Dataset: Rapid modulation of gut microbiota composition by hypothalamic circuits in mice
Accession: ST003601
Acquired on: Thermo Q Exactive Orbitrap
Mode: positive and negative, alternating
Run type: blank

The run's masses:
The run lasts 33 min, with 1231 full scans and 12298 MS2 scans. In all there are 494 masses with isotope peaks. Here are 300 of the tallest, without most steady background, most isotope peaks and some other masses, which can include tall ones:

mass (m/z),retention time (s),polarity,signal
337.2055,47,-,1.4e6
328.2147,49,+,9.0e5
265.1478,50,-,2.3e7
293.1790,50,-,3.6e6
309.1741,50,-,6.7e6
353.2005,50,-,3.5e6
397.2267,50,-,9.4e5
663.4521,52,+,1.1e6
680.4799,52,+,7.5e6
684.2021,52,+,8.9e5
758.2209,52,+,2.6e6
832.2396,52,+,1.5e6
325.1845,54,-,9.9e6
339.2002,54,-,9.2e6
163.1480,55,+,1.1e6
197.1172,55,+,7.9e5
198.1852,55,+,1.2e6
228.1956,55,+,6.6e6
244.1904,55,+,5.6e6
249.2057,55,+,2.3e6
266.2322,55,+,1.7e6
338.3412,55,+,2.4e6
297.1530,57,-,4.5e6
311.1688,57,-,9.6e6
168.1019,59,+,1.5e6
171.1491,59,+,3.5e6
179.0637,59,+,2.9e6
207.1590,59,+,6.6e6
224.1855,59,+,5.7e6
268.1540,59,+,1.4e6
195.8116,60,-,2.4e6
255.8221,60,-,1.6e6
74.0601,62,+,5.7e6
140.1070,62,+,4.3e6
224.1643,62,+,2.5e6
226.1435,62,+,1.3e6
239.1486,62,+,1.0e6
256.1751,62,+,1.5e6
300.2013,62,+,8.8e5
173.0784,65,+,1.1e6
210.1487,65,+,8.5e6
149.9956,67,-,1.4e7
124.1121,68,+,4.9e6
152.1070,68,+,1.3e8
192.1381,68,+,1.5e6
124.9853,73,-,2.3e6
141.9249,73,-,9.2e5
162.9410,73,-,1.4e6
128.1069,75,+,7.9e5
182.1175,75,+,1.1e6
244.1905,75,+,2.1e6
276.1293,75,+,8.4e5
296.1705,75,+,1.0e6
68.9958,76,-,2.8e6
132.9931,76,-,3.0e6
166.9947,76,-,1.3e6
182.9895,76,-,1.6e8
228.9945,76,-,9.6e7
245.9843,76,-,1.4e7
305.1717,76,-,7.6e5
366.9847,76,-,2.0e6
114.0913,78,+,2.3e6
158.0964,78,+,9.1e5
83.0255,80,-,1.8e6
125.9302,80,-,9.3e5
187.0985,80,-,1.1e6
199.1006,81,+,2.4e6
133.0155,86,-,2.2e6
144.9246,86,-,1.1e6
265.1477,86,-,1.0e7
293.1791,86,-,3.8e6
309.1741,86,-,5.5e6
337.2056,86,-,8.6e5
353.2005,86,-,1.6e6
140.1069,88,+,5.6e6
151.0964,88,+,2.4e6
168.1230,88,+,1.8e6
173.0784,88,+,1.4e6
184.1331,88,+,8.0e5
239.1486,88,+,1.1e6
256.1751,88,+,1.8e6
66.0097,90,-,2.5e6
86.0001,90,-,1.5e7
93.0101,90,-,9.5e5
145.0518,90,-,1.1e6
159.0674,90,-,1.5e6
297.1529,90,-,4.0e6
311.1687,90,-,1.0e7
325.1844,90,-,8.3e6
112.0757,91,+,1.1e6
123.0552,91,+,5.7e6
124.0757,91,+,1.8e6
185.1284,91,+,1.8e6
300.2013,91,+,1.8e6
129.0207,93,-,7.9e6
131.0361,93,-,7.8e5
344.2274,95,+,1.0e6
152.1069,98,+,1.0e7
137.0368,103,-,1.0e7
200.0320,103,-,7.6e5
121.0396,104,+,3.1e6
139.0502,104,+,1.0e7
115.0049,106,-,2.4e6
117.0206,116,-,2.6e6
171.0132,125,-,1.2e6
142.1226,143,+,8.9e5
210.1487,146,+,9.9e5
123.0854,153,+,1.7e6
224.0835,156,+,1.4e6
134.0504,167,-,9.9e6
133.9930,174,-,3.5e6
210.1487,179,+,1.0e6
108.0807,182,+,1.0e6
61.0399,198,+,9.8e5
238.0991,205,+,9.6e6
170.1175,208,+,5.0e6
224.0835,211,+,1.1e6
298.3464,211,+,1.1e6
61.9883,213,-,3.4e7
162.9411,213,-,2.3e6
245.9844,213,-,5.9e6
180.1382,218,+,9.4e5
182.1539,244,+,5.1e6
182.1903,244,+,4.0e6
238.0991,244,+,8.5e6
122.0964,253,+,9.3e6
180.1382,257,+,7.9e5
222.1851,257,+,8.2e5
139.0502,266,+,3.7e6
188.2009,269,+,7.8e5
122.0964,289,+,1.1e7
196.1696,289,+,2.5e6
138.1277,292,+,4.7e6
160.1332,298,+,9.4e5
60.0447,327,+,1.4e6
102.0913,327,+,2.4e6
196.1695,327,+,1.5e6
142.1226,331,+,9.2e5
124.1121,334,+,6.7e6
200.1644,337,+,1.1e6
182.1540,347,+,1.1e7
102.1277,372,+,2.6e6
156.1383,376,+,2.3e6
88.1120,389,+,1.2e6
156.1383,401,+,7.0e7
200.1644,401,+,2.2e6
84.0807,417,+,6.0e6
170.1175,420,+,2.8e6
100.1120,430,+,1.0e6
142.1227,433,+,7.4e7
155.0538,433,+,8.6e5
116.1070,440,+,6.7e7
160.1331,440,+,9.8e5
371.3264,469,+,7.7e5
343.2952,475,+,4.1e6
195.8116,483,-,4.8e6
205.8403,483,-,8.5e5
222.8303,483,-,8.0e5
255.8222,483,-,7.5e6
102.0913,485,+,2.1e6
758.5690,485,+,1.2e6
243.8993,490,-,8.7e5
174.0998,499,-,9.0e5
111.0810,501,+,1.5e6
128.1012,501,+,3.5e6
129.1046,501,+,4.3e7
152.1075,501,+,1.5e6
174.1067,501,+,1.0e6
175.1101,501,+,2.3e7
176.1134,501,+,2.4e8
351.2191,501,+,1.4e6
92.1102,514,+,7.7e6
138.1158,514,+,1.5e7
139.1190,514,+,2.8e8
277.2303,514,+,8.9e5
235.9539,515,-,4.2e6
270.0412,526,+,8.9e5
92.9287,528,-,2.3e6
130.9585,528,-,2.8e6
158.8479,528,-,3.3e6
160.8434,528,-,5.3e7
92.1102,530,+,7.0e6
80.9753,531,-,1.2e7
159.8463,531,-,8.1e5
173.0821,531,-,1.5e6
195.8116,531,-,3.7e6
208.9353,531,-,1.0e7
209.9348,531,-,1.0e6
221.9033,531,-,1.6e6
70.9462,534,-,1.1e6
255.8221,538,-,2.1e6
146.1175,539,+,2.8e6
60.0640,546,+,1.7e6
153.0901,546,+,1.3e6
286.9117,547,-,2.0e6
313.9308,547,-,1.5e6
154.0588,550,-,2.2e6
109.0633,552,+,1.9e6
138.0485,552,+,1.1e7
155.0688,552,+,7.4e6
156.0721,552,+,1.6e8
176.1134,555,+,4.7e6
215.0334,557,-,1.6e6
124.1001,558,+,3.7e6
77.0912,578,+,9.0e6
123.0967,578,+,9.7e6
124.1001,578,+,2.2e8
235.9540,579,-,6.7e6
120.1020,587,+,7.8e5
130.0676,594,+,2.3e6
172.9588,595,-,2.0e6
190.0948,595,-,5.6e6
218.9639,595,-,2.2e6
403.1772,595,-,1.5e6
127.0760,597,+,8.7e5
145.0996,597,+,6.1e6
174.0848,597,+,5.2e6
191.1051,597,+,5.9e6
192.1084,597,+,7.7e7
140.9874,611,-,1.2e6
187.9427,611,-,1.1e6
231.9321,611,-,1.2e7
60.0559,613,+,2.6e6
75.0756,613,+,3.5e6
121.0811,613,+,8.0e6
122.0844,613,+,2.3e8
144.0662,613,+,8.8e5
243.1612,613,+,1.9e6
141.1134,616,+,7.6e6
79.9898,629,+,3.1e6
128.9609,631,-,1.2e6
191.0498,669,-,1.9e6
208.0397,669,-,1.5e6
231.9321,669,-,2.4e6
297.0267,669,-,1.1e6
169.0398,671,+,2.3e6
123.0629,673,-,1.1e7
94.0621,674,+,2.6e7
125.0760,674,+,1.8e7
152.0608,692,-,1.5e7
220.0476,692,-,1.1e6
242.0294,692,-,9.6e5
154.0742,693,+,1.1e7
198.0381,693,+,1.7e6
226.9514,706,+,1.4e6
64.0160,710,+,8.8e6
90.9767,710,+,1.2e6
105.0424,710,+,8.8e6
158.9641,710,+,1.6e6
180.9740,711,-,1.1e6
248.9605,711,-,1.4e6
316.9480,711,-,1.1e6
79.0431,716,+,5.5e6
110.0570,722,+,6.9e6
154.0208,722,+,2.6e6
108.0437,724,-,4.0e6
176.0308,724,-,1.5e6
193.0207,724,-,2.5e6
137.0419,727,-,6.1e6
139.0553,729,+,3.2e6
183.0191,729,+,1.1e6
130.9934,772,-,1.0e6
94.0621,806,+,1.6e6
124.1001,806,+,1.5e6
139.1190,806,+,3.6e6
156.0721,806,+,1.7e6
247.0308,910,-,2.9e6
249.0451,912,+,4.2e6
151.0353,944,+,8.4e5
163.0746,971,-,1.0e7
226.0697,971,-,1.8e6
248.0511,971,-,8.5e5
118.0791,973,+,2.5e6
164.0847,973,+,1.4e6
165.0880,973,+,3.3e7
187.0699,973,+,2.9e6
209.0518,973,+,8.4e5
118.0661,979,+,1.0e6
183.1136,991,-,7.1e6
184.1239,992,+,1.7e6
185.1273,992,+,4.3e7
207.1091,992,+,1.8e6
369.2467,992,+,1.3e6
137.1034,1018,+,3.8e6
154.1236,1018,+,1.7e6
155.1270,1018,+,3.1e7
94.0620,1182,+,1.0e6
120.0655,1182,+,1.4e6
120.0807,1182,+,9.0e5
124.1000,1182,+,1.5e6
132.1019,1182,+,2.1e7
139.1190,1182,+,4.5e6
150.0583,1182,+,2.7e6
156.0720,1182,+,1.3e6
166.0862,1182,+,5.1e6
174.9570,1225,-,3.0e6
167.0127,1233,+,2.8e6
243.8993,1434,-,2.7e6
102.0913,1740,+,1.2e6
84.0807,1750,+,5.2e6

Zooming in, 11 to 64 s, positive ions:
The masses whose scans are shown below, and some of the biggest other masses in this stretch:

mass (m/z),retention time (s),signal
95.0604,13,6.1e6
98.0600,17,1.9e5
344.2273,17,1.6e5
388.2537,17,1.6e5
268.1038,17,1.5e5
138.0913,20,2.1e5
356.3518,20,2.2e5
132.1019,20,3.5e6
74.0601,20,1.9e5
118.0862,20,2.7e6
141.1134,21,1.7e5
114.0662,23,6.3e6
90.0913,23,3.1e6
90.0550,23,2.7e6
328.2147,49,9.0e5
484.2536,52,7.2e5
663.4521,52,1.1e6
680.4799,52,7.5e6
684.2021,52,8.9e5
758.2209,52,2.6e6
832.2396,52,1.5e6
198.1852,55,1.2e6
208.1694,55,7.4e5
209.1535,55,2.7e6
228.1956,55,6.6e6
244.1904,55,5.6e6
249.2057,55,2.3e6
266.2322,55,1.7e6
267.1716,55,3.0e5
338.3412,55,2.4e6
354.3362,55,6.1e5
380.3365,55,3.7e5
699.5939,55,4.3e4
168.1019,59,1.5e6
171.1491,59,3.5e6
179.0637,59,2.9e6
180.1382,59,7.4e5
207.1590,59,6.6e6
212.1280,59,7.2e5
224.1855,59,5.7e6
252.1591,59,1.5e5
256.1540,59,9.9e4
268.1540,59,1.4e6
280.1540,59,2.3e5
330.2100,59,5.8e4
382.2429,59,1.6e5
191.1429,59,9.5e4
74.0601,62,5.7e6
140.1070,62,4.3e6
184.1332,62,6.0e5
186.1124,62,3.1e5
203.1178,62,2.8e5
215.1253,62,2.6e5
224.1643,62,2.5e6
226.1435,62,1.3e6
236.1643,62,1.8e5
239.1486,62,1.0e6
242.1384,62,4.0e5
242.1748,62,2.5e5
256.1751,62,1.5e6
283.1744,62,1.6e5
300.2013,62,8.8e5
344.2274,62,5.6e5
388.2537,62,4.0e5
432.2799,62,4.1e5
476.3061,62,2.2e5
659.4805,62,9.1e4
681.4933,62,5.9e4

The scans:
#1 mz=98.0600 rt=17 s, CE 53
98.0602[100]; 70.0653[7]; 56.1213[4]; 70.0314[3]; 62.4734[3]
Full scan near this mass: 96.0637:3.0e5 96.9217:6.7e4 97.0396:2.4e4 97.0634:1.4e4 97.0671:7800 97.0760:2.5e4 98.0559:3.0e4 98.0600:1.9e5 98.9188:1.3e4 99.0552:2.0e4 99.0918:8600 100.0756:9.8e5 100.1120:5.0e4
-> Ion formula C5H8NO+; adduct and structure open. A better scan would help confirm this.

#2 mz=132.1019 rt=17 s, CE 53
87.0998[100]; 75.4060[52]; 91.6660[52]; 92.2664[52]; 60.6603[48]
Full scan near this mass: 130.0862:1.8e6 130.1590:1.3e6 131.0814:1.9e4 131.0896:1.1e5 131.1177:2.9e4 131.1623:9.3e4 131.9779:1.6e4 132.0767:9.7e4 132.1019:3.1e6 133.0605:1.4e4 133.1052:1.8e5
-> Ion formula C6H14NO2+; adduct and structure open. A better scan would help confirm this. Much of the strong signal is not assigned to this ion.

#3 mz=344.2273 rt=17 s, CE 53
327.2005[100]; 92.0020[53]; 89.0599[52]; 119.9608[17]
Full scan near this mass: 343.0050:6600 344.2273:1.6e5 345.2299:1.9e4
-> Ion formula C14H34NO8+; adduct and structure open. A better scan would help confirm this.

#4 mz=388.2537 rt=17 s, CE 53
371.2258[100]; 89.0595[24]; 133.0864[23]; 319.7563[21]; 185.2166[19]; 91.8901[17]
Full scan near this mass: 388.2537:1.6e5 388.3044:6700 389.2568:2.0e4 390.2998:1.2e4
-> Tentative composition C16H38NO9+. A better scan would help confirm this.

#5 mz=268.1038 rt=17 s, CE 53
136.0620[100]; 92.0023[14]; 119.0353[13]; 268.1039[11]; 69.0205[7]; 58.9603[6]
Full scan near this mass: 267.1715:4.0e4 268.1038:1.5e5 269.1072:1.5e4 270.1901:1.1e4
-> [M+H]+ of C10H13N5O4; a weak lead is Adenosine, Nc1ncnc2c1ncn2C1OC(CO)C(O)C1O or something close to it.
Candidates for C10H13N5O4 [M+H]+, with the chance of each: Adenosine, Nc1ncnc2c1ncn2C1OC(CO)C(O)C1O: 37%; 2-(hydroxymethyl)-5-(2-imino-1H-purin-9-yl)oxolane-3,4-diol, N=c1nc2c(c[nH]1)ncn2C1OC(CO)C(O)C1O: 5%; 4-(6-aminopurin-9-yl)-2-(hydroxymethyl)oxolane-3,4-diol, Nc1ncnc2c1ncn2C1(O)COC(CO)C1O: 4%; 2-(6-aminopurin-9-yl)oxane-3,4,5-triol, Nc1ncnc2c1ncn2C1OCC(O)C(O)C1O: 3%; none of these: 51%
Annotated peaks: m/z 268.1039 precursor; m/z 136.0620 C5H6N5+; m/z 119.0353 C5H3N4+

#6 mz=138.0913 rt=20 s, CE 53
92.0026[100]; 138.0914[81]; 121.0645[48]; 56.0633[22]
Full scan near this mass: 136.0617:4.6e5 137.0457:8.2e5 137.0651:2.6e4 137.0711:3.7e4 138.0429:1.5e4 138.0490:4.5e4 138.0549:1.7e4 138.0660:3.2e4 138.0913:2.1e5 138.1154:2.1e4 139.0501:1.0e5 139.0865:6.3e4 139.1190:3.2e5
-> Ion formula C8H12NO+; adduct and structure open.

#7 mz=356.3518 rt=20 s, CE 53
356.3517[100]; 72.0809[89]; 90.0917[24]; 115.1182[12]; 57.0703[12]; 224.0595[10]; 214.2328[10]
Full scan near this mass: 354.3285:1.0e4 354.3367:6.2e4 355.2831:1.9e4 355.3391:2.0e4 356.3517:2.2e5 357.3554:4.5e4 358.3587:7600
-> Ion C22H46NO2+, likely [M+H]+ of C22H45NO2; structure open. Class: Fatty Acyls.
Annotated peaks: m/z 356.3517 precursor; m/z 90.0917 C4H12NO+; m/z 72.0809 C4H10N+; m/z 57.0703 C4H9+

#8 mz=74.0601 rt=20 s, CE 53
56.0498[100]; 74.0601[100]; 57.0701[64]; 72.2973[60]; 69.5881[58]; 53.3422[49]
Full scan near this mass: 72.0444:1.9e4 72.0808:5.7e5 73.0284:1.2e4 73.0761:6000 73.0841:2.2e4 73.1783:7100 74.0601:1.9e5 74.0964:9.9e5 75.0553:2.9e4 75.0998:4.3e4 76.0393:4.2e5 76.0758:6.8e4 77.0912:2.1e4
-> Ion C3H8NO+, likely [M+H]+ of C3H7NO; structure open. The spectrum may be mixed.

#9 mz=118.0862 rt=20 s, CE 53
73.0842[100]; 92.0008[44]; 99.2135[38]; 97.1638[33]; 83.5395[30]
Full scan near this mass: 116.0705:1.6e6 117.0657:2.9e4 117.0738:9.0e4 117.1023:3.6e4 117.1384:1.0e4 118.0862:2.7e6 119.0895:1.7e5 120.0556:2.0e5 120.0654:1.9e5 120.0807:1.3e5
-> Tentative composition C5H12NO2+. A better scan would help confirm this. Much of the strong signal is not assigned to this ion.

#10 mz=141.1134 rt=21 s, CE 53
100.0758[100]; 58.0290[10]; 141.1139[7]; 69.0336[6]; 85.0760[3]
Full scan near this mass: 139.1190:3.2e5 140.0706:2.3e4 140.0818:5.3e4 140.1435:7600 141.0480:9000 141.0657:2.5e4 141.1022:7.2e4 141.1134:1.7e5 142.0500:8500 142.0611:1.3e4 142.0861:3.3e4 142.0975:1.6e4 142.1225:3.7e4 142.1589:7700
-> Tentative composition C6H13N4+. A better scan would help confirm this.

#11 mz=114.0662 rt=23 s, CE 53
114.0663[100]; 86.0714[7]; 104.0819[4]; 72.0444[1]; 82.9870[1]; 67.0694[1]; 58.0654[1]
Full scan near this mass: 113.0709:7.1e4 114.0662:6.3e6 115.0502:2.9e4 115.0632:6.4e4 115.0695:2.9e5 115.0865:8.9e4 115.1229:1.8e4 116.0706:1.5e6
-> Likely Creatinine, CN1CC(=O)NC1=N (C4H7N3O, [M+H]+).
Candidates, with the chance of each: Creatinine, CN1CC(=O)NC1=N as [M+H]+: 70%; Creatine, CN(CC(=O)O)C(=N)N as [M+H-H2O]+: 5%; none of these: 25%
Annotated peaks: m/z 114.0663 precursor; m/z 86.0714 C3H8N3+; m/z 72.0444 C3H6NO+; m/z 58.0654 C3H8N+

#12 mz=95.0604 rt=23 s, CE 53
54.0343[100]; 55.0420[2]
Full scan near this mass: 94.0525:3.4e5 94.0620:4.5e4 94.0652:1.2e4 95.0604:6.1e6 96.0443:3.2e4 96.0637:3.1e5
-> Ion formula C5H7N2+; adduct and structure open.
Annotated peaks: m/z 54.0343 C3H4N+

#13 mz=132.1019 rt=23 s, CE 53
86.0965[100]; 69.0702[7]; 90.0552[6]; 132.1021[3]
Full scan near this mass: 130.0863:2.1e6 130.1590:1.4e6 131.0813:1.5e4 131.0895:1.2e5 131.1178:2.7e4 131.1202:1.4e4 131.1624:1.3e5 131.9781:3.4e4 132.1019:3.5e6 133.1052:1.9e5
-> [M+H]+ of C6H13NO2; a weak lead is Leucine, CC(C)CC(N)C(=O)O or something close to it. Class: Carboxylic acids and derivatives.
Candidates for C6H13NO2 [M+H]+, with the chance of each: Leucine, CC(C)CC(N)C(=O)O: 27%; Isoleucine, CCC(C)C(N)C(=O)O: 10%; none of these: 63%
Annotated peaks: m/z 132.1021 precursor; m/z 90.0552 C3H8NO2+; m/z 86.0965 C5H12N+; m/z 69.0702 C5H9+

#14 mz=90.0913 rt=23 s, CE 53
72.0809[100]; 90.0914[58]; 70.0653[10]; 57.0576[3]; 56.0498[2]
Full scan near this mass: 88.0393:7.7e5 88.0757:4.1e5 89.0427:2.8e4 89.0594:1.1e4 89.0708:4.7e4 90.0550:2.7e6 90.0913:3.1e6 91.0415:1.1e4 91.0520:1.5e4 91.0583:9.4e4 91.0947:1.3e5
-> [M+H]+ of C4H11NO; a weak lead is Dimethylethanolamine, CN(C)CCO or something close to it. Class: Organonitrogen compounds.
Candidates for C4H11NO [M+H]+, with the chance of each: Dimethylethanolamine, CN(C)CCO: 45%; none of these: 55%
Annotated peaks: m/z 90.0914 precursor; m/z 72.0809 C4H10N+

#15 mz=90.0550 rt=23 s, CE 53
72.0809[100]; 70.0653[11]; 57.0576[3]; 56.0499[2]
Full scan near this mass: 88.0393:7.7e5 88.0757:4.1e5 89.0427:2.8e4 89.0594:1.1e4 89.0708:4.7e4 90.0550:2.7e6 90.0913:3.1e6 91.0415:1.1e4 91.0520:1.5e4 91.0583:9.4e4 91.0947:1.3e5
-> Ion formula C3H8NO2+; adduct and structure open. Much of the strong signal is not assigned to this ion. The spectrum may be mixed.

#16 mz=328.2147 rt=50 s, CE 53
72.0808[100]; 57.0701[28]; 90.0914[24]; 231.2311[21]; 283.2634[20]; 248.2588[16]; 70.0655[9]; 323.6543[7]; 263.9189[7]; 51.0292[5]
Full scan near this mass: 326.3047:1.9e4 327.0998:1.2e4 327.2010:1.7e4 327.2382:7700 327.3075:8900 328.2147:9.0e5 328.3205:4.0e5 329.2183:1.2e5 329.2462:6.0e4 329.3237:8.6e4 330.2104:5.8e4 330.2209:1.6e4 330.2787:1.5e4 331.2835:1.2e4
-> Mass differences fit SO3 to 248.2588. Tentative formulas, best first: C16H31N3O2P+, score 0.11. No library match.

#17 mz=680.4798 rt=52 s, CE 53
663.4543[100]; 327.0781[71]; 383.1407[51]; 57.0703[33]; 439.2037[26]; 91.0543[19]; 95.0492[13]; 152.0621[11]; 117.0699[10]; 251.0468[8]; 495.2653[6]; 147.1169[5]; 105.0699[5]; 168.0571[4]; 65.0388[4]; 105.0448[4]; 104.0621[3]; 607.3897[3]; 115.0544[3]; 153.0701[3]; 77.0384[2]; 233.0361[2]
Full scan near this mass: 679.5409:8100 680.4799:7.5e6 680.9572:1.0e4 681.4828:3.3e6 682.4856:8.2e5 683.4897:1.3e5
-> Likely Tris(2,4-di-tert-butylphenyl)phosphate, CC(C)(C)c1ccc(OP(=O)(Oc2ccc(C(C)(C)C)cc2C(C)(C)C)Oc2ccc(C(C)(C)C)cc2C(C)(C)C)c(C(C)(C)C)c1 or a close isomer (C42H63O4P, [M+NH4]+).
Candidates for C42H63O4P [M+NH4]+, with the chance of each: Tris(2,4-di-tert-butylphenyl)phosphate, CC(C)(C)c1ccc(OP(=O)(Oc2ccc(C(C)(C)C)cc2C(C)(C)C)Oc2ccc(C(C)(C)C)cc2C(C)(C)C)c(C(C)(C)C)c1: 34%; tris(3,5-ditert-butylphenyl) phosphate, CC(C)(C)c1cc(OP(=O)(Oc2cc(C(C)(C)C)cc(C(C)(C)C)c2)Oc2cc(C(C)(C)C)cc(C(C)(C)C)c2)cc(C(C)(C)C)c1: 6%; tris[4-(2,4,4-trimethylpentan-2-yl)phenyl] phosphate, CC(C)(C)CC(C)(C)c1ccc(OP(=O)(Oc2ccc(C(C)(C)CC(C)(C)C)cc2)Oc2ccc(C(C)(C)CC(C)(C)C)cc2)cc1: 5%; tris(3,4-ditert-butylphenyl) phosphate, CC(C)(C)c1ccc(OP(=O)(Oc2ccc(C(C)(C)C)c(C(C)(C)C)c2)Oc2ccc(C(C)(C)C)c(C(C)(C)C)c2)cc1C(C)(C)C: 3%; none of these: 52%
Annotated peaks: m/z 663.4543 C42H64O4P+; m/z 495.2653 C30H40O4P+; m/z 439.2037 C26H32O4P+; m/z 383.1407 C22H24O4P+; m/z 327.0781 C18H16O4P+; m/z 251.0468 C12H12O4P+; m/z 147.1169 C11H15+; m/z 117.0699 C9H9+; m/z 105.0699 C8H9+; m/z 95.0492 C6H7O+; m/z 91.0543 C7H7+; m/z 57.0703 C4H9+

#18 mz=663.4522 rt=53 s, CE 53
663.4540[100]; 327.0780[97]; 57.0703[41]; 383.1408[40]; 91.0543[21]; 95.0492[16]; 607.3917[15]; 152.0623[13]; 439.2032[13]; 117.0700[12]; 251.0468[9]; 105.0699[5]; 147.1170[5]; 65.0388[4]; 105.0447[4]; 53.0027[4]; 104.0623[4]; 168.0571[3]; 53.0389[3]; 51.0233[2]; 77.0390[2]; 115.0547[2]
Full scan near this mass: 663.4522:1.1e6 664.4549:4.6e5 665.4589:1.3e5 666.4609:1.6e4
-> Appears at about the same time as scan 17, and the two masses fit one molecule, C42H63O4P, as [M+NH4]+ there and [M+H]+ here. The ion is then C42H64O4P+.
Annotated peaks: m/z 663.4540 precursor; m/z 607.3917 C38H56O4P+; m/z 439.2032 C26H32O4P+; m/z 383.1408 C22H24O4P+; m/z 327.0780 C18H16O4P+; m/z 251.0468 C12H12O4P+; m/z 152.0623 C12H8+•; m/z 147.1170 C11H15+; m/z 117.0700 C9H9+; m/z 105.0699 C8H9+; m/z 95.0492 C6H7O+; m/z 91.0543 C7H7+; m/z 65.0388 C5H5+; m/z 57.0703 C4H9+

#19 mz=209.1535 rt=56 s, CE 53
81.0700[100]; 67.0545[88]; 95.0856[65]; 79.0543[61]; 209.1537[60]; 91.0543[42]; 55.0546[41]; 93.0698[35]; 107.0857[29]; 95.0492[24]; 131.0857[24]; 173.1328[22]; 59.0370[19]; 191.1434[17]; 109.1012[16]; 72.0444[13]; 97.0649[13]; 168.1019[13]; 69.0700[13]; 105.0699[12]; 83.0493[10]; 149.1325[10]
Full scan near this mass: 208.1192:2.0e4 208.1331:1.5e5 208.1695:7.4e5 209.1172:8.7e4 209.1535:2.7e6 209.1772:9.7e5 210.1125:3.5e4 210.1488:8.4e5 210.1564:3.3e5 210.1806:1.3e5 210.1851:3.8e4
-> Ion formula C13H21O2+; adduct and structure open.
Annotated peaks: m/z 209.1537 precursor; m/z 191.1434 C13H19O+; m/z 173.1328 C13H17+; m/z 149.1325 C11H17+; m/z 131.0857 C10H11+; m/z 109.1012 C8H13+; m/z 107.0857 C8H11+; m/z 105.0699 C8H9+; m/z 97.0649 C6H9O+; m/z 95.0856 C7H11+; m/z 95.0492 C6H7O+; m/z 93.0698 C7H9+; m/z 91.0543 C7H7+; m/z 83.0493 C5H7O+; m/z 81.0700 C6H9+; m/z 79.0543 C6H7+; m/z 69.0700 C5H9+; m/z 67.0545 C5H7+; m/z 55.0546 C4H7+

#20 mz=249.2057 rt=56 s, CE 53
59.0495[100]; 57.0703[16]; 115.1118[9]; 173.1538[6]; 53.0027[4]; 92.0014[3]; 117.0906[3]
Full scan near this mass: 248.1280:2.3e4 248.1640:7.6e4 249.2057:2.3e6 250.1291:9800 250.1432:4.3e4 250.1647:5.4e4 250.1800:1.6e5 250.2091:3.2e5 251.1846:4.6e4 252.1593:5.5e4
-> Ion formula C13H29O4+; adduct and structure open. Class: Organooxygen compounds.
Annotated peaks: m/z 173.1538 C10H21O2+; m/z 115.1118 C7H15O+; m/z 59.0495 C3H7O+; m/z 57.0703 C4H9+

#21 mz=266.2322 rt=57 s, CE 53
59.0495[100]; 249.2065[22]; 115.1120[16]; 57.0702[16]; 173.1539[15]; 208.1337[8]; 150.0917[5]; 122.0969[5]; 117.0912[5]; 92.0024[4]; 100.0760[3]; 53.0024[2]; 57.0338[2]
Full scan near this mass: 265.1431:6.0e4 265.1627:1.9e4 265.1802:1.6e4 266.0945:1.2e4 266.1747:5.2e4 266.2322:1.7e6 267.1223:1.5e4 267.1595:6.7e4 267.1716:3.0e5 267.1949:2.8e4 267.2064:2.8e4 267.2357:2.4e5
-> [M+NH4]+ of C13H28O4; a weak lead is Tri(propylene glycol) butyl ether, CCCCOCC(C)OCC(C)OCC(C)O or something close to it. Class: Organooxygen compounds.
Candidates for C13H28O4 [M+NH4]+, with the chance of each: Tri(propylene glycol) butyl ether, CCCCOCC(C)OCC(C)OCC(C)O: 37%; 3-[3-(3-butoxypropoxy)propoxy]propan-1-ol, CCCCOCCCOCCCOCCCO: 14%; none of these: 49%
Annotated peaks: m/z 249.2065 C13H29O4+; m/z 173.1539 C10H21O2+; m/z 117.0912 C6H13O2+; m/z 115.1120 C7H15O+; m/z 59.0495 C3H7O+; m/z 57.0702 C4H9+

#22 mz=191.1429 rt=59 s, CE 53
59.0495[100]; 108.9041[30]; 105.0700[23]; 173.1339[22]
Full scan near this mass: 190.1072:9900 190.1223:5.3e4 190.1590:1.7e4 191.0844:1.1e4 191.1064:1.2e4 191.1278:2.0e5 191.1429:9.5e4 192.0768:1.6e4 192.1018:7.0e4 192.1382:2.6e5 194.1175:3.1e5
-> Ion C13H19O+, likely [M+H]+ of C13H18O; structure open. The spectrum may be mixed.
Annotated peaks: m/z 105.0700 C8H9+; m/z 59.0495 C3H7O+

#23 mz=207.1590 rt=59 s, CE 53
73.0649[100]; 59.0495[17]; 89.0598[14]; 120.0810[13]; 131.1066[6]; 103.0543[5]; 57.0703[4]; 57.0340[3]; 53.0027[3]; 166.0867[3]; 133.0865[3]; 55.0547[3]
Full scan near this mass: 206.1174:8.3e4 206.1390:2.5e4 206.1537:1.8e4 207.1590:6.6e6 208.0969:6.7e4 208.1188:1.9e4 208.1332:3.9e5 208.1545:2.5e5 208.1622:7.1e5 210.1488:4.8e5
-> Level 4: C10H23O4+.
Annotated peaks: m/z 131.1066 C7H15O2+; m/z 89.0598 C4H9O2+; m/z 73.0649 C4H9O+; m/z 59.0495 C3H7O+

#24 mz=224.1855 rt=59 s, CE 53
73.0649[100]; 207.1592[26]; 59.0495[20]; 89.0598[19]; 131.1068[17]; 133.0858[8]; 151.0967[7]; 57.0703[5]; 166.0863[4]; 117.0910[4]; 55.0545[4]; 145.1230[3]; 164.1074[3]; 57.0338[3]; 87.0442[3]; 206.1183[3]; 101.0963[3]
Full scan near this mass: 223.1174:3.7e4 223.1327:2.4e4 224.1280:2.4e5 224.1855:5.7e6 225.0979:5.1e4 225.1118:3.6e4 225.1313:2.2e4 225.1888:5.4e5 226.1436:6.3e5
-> Ion C10H26NO4+, likely [M+NH4]+ of C10H22O4; structure open. Class: Organooxygen compounds.
Annotated peaks: m/z 207.1592 C10H23O4+; m/z 151.0967 C6H15O4+; m/z 131.1068 C7H15O2+; m/z 89.0598 C4H9O2+; m/z 73.0649 C4H9O+; m/z 59.0495 C3H7O+; m/z 57.0703 C4H9+

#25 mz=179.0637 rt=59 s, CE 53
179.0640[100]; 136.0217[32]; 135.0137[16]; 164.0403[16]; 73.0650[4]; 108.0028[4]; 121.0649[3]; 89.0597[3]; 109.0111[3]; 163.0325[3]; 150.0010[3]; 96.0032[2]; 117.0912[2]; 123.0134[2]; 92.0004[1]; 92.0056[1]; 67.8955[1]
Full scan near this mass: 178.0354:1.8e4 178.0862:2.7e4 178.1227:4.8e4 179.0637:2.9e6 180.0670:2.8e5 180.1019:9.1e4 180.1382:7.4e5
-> Ion C9H11N2S+, likely [M+H]+ of C9H10N2S; structure open.
Candidates for C9H10N2S [M+H]+, with the chance of each: N,N-dimethyl-1,3-benzothiazol-2-amine, CN(C)c1nc2ccccc2s1: 38%; none of these: 62%
Annotated peaks: m/z 179.0640 precursor; m/z 164.0403 C8H8N2S+•; m/z 163.0325 C8H7N2S+; m/z 136.0217 C7H6NS+; m/z 135.0137 C7H5NS+•; m/z 109.0111 C6H5S+; m/z 108.0028 C6H4S+•

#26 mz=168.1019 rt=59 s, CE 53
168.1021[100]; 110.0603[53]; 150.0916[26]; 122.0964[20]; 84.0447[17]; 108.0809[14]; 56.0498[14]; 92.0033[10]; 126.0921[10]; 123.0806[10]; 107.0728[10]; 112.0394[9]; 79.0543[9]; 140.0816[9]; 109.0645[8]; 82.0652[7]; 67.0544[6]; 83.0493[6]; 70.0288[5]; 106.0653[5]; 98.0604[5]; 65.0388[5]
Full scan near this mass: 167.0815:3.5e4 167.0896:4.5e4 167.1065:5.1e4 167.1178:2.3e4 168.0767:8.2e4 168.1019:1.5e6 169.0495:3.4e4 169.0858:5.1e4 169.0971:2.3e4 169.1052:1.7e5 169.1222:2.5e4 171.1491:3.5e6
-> Ion formula C9H14NO2+; adduct and structure open.
Annotated peaks: m/z 168.1021 precursor; m/z 150.0916 C9H12NO+; m/z 126.0921 C7H12NO+; m/z 123.0806 C8H11O+; m/z 122.0964 C8H12N+; m/z 112.0394 C5H6NO2+; m/z 110.0603 C6H8NO+; m/z 109.0645 C7H9O+; m/z 108.0809 C7H10N+; m/z 107.0728 C7H9N+•; m/z 106.0653 C7H8N+; m/z 98.0604 C5H8NO+; m/z 84.0447 C4H6NO+; m/z 83.0493 C5H7O+; m/z 82.0652 C5H8N+; m/z 79.0543 C6H7+; m/z 70.0288 C3H4NO+; m/z 67.0544 C5H7+; m/z 65.0388 C5H5+; m/z 56.0498 C3H6N+

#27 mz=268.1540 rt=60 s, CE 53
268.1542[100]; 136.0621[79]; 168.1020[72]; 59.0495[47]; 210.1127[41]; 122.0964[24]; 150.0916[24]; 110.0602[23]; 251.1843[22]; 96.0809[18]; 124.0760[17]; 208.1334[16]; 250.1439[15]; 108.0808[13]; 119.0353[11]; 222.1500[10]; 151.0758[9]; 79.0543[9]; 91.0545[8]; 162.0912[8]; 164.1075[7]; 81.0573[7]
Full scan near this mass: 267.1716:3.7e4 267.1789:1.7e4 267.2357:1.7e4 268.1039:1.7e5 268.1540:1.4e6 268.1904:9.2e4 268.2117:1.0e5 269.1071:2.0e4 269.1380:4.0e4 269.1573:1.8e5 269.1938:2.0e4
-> Ion formula C14H22NO4+; adduct and structure open.
Annotated peaks: m/z 268.1542 precursor; m/z 250.1439 C14H20NO3+; m/z 222.1500 C13H20NO2+; m/z 210.1127 C11H16NO3+; m/z 208.1334 C12H18NO2+; m/z 168.1020 C9H14NO2+; m/z 164.1075 C10H14NO+; m/z 162.0912 C10H12NO+; m/z 151.0758 C9H11O2+; m/z 150.0916 C9H12NO+; m/z 124.0760 C7H10NO+; m/z 122.0964 C8H12N+; m/z 110.0602 C6H8NO+; m/z 108.0808 C7H10N+; m/z 96.0809 C6H10N+; m/z 91.0545 C7H7+; m/z 79.0543 C6H7+; m/z 59.0495 C3H7O+

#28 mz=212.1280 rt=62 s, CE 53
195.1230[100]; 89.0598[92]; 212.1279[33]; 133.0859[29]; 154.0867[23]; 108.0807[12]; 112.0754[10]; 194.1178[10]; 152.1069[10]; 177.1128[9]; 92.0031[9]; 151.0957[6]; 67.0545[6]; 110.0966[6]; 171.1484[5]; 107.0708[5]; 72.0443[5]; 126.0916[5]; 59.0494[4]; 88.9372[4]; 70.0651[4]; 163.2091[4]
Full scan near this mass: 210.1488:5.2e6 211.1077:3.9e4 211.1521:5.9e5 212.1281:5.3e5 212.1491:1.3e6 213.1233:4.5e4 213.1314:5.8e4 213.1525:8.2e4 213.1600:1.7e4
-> Ion formula C11H18NO3+; adduct and structure open. The spectrum may be mixed.
Annotated peaks: m/z 212.1279 precursor; m/z 194.1178 C11H16NO2+; m/z 154.0867 C8H12NO2+; m/z 152.1069 C9H14NO+; m/z 126.0916 C7H12NO+; m/z 112.0754 C6H10NO+; m/z 110.0966 C7H12N+; m/z 108.0807 C7H10N+; m/z 107.0708 C4H11O3+; m/z 72.0443 C3H6NO+; m/z 70.0651 C4H8N+; m/z 67.0545 C5H7+; m/z 59.0494 C3H7O+

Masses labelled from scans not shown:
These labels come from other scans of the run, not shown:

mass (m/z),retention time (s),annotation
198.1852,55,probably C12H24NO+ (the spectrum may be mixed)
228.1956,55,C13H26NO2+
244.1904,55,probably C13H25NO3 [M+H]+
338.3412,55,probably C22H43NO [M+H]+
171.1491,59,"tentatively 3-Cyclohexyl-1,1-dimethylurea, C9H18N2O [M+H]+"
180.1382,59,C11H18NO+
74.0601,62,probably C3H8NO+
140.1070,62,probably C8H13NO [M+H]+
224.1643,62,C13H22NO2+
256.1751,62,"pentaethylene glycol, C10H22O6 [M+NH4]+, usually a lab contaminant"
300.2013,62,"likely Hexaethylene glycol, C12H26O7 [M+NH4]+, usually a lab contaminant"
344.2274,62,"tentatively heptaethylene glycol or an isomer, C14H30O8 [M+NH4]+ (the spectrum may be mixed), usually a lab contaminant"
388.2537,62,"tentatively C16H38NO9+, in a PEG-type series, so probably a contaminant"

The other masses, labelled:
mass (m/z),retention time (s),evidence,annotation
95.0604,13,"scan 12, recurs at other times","C5H7N2+ (perhaps background, or a peak's tail)"
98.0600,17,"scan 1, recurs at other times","probably C5H8NO+ (perhaps background, or a peak's tail)"
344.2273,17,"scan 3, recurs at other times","probably C14H34NO8+ (perhaps background, or a peak's tail)"
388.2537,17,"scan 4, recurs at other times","tentatively C16H38NO9+ (perhaps background, or a peak's tail)"
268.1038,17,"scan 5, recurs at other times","tentatively Adenosine or an isomer, C10H13N5O4 [M+H]+ (perhaps background, or a peak's tail)"
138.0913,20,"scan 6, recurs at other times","probably C8H12NO+ (perhaps background, or a peak's tail)"
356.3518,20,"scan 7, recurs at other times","probably C22H45NO2 [M+H]+ (perhaps background, or a peak's tail)"
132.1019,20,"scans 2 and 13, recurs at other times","tentatively Leucine or an isomer, C6H13NO2 [M+H]+ (perhaps background, or a peak's tail)"
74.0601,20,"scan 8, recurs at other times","probably C3H7NO [M+H]+ (the spectrum may be mixed) (perhaps background, or a peak's tail)"
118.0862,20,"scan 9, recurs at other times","tentatively C5H12NO2+ (the spectrum may be mixed) (perhaps background, or a peak's tail)"
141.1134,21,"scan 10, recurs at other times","tentatively C6H13N4+ (perhaps background, or a peak's tail)"
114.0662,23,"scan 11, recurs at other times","likely Creatinine, C4H7N3O [M+H]+ (perhaps background, or a peak's tail)"
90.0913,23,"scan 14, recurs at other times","tentatively Dimethylethanolamine or an isomer, C4H11NO [M+H]+ (perhaps background, or a peak's tail)"
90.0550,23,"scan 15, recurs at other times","probably C3H8NO2+ (the spectrum may be mixed) (perhaps background, or a peak's tail)"
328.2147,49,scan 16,unknown
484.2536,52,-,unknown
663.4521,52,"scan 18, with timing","probably [M+H]+ of the molecule that gives 680.4799 (likely Tris(2,4-di-tert-butylphenyl)phosphate or an isomer), usually a lab contaminant"
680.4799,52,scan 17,"likely Tris(2,4-di-tert-butylphenyl)phosphate or an isomer, C42H63O4P [M+NH4]+, usually a lab contaminant"
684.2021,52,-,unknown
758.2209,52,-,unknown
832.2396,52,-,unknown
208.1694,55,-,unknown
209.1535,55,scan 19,C13H21O2+
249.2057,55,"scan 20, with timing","probably [M+H]+ of the molecule that gives 266.2322 (tentatively Tri(propylene glycol) butyl ether or an isomer), usually a lab contaminant"
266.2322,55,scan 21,"tentatively Tri(propylene glycol) butyl ether or an isomer, C13H28O4 [M+NH4]+, usually a lab contaminant"
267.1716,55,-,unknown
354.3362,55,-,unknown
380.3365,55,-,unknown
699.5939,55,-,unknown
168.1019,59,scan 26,C9H14NO2+
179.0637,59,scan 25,probably C9H10N2S [M+H]+
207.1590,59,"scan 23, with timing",probably [M+H]+ of the molecule that gives 224.1855 (C10H22O4)
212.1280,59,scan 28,C11H18NO3+ (the spectrum may be mixed)
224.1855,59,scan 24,probably C10H22O4 [M+NH4]+
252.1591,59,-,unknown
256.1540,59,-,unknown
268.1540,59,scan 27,C14H22NO4+
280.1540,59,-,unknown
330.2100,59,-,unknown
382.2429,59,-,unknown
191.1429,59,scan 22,probably C13H18O [M+H]+ (the spectrum may be mixed)
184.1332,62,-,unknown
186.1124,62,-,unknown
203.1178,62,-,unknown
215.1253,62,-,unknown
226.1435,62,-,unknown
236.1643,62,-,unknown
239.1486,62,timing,"probably [M+H]+ of the molecule that gives 256.1751 (pentaethylene glycol), usually a lab contaminant"
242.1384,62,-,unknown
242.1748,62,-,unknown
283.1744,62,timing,"probably [M+H]+ of the molecule that gives 300.2013 (likely Hexaethylene glycol), usually a lab contaminant"
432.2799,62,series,"likely an ethoxylated polymer, in a series 44.026 Da apart in neutral mass"
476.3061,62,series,"likely an ethoxylated polymer, in a series 44.026 Da apart in neutral mass"
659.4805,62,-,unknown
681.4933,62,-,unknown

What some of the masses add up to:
- At 52 s, 2 masses probably come from one molecule, likely Tris(2,4-di-tert-butylphenyl)phosphate or an isomer (C42H63O4P), usually a lab contaminant: 680.4799 [M+NH4]+ and 663.4521 [M+H]+.
- At 55 s, 2 masses probably come from one molecule, tentatively Tri(propylene glycol) butyl ether or an isomer (C13H28O4), usually a lab contaminant: 266.2322 [M+NH4]+ and 249.2057 [M+H]+.
- At 59 s, 2 masses probably come from one molecule, C10H22O4: 224.1855 [M+NH4]+ and 207.1590 [M+H]+.
- At 62 s, 2 masses probably come from one molecule, pentaethylene glycol (C10H22O6), usually a lab contaminant: 256.1751 [M+NH4]+ and 239.1486 [M+H]+.
- At 62 s, 2 masses probably come from one molecule, likely Hexaethylene glycol (C12H26O7), usually a lab contaminant: 300.2013 [M+NH4]+ and 283.1744 [M+H]+.